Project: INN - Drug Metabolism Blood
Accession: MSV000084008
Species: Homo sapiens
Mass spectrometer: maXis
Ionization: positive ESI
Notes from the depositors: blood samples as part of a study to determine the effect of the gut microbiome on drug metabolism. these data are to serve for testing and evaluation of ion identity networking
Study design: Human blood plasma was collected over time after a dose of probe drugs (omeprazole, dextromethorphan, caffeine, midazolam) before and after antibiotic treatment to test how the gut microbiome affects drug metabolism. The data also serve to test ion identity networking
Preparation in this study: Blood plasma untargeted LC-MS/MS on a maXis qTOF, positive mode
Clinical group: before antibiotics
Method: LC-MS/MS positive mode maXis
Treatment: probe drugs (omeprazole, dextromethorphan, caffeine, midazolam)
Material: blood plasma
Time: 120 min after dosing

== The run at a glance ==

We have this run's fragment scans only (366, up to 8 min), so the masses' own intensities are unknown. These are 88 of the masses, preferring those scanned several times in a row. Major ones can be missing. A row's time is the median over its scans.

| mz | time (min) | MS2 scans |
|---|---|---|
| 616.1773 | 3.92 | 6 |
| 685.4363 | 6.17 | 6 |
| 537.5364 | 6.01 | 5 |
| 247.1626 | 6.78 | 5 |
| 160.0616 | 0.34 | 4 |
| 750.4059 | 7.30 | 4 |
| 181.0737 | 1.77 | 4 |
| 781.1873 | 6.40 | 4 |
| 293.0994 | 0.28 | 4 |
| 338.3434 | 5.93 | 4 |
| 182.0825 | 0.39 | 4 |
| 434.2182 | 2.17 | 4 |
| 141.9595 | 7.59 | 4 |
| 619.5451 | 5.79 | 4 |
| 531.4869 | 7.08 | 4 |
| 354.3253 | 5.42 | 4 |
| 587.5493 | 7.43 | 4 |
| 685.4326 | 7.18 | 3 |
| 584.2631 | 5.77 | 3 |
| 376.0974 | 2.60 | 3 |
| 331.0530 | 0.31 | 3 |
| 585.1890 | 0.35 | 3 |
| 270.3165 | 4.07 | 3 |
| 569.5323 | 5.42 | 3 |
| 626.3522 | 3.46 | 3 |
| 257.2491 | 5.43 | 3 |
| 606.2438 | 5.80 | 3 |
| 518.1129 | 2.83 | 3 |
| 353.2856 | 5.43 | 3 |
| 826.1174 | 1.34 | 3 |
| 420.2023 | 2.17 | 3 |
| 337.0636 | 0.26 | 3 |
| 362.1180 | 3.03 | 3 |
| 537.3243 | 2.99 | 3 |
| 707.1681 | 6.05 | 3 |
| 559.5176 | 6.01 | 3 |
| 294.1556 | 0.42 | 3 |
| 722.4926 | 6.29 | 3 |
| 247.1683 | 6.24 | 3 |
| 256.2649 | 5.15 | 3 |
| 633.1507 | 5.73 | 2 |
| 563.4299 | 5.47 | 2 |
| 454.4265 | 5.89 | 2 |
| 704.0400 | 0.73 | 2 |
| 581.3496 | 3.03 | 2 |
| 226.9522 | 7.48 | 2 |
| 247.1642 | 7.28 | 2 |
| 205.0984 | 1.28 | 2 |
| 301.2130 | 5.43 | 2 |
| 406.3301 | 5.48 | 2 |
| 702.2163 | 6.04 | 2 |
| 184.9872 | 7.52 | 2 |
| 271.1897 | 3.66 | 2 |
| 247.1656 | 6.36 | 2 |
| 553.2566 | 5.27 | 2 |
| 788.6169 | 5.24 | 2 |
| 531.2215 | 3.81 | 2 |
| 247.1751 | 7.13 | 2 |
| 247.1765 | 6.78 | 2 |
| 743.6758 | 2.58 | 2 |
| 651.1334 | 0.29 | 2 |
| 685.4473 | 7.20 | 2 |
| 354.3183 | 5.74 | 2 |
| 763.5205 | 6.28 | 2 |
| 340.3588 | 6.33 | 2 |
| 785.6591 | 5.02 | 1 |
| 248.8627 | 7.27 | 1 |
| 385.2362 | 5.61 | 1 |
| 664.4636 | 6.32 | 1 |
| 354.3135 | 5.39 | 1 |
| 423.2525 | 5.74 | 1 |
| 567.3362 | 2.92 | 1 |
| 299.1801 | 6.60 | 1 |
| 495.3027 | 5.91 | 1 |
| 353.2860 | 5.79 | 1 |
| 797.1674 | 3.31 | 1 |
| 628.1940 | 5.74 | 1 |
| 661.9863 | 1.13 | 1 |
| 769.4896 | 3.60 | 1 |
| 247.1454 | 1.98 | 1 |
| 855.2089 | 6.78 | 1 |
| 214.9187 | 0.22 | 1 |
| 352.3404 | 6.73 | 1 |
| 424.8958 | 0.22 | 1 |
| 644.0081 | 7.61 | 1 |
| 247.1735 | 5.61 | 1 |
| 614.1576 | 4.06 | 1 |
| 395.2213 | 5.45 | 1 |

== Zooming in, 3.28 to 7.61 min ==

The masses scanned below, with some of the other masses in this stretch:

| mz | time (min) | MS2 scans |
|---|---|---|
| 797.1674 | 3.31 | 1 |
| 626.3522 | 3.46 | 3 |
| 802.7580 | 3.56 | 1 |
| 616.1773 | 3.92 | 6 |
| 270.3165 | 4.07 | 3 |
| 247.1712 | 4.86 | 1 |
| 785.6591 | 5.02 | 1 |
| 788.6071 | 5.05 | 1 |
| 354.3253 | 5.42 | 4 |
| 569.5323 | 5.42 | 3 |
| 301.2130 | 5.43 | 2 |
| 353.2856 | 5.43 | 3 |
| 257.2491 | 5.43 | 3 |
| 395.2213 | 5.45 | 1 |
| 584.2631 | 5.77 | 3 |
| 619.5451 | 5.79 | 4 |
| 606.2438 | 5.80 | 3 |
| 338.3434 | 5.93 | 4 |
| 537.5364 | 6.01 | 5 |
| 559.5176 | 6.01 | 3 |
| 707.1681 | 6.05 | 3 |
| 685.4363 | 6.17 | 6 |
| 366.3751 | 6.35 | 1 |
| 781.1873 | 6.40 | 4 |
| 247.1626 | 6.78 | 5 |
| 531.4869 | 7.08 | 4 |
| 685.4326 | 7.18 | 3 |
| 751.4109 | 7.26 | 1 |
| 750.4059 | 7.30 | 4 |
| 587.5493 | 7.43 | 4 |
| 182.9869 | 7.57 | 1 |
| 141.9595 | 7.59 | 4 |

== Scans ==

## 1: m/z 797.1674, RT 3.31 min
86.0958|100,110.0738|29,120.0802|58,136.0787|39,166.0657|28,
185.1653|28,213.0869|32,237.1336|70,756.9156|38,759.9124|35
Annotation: Fragments with one fitting formula: 86.0958 C5H12N+. Often a marker: 86.0958 (leucine or isoleucine immonium); isomers are possible. Formula: undetermined. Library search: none.

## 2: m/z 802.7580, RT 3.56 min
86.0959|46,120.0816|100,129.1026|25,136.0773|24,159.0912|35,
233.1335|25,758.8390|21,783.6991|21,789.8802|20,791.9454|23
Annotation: Fragments with one fitting formula: 86.0959 C5H12N+. Often a marker: 86.0959 (leucine or isoleucine immonium); isomers are possible. Formula: undetermined. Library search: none.

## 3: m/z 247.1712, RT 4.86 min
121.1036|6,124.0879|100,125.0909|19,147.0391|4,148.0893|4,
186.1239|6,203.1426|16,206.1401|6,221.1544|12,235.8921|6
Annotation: Tentative composition C16H23O2+. This scan alone may not settle the call. Confidence 0.61.
Assigned peaks: 221.1544 = C14H21O2+ (C2H2 lost); 203.1426 = C14H19O+ (C2H4O lost); 121.1036 = C9H13+

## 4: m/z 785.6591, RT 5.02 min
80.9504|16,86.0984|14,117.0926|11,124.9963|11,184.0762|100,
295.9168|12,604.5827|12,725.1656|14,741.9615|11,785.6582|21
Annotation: Likely formula C45H89N2O6P ([M+H]+, ion C45H90N2O6P+). Confidence 0.76.
Assigned peaks: 785.6582 = C45H90N2O6P+ precursor; 117.0926 = C6H13O2+; 86.0984 = C5H12N+

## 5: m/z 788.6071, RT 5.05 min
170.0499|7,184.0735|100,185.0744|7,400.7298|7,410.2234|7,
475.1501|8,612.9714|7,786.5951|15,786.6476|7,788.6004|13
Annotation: Likely formula C44H86NO8P ([M+H]+, ion C44H87NO8P+). Confidence 0.79. Likely class: Glycerophospholipids. This scan alone may not settle the call.
Assigned peaks: 184.0735 = C5H15NO4P+

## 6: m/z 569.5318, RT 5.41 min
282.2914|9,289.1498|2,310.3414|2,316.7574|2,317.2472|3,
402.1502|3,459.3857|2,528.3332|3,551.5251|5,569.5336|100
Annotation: Precursor loses H2O to 551.5251. Formula: undetermined. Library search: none.

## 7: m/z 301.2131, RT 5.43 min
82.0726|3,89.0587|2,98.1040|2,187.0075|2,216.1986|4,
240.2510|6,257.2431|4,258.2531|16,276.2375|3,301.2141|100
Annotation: Fragments with one fitting formula: 89.0587 C4H9O2+. Formula: undetermined. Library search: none.

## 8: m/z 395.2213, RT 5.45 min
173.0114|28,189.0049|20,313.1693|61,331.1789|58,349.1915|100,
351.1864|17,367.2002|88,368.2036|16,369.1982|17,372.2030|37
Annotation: Likely iron adduct ion: FeC17H38N3O2Na+. Confidence 0.70.

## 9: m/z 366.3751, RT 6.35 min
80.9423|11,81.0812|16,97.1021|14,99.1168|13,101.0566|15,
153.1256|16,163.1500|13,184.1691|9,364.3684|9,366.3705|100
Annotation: Tentative composition C24H48NO+. This scan alone may not settle the call.

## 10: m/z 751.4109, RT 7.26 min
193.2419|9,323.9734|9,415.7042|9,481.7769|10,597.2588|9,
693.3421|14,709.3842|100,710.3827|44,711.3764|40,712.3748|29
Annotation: Formula: undetermined. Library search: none.

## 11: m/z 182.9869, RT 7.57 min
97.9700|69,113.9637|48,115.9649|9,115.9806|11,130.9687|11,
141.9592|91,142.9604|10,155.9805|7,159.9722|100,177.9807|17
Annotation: Reads as inorganic or metal-containing ion. Confidence 0.80.

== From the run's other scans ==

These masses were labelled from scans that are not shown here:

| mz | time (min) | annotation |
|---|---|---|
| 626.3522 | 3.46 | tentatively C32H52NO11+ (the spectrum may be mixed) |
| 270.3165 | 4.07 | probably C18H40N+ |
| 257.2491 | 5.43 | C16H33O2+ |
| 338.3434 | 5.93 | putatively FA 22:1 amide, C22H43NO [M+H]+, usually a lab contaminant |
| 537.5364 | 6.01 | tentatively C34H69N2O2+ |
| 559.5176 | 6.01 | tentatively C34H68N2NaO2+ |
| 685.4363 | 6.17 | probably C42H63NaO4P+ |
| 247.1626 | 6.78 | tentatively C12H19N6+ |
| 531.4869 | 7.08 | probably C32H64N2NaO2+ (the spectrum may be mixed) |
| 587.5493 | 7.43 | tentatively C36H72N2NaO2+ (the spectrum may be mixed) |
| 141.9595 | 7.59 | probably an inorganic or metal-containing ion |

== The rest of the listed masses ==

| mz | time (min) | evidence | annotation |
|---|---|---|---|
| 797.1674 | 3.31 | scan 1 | unlabelled |
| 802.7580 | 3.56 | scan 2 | unlabelled |
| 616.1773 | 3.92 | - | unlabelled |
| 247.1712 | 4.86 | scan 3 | tentatively C16H23O2+ |
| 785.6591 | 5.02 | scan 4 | probably C45H89N2O6P [M+H]+ |
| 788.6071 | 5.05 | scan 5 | probably C44H86NO8P [M+H]+ |
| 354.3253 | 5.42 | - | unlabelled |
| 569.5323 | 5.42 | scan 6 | unlabelled |
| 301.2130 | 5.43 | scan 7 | unlabelled |
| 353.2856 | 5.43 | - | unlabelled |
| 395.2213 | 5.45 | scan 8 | probably an iron adduct ion |
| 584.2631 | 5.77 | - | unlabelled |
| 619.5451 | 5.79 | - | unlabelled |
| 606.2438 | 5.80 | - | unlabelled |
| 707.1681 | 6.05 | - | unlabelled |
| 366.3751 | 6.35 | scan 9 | tentatively C24H48NO+ |
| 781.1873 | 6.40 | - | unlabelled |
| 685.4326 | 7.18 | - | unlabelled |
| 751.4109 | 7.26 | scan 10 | unlabelled |
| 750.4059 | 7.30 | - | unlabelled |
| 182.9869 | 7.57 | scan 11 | probably an inorganic or metal-containing ion |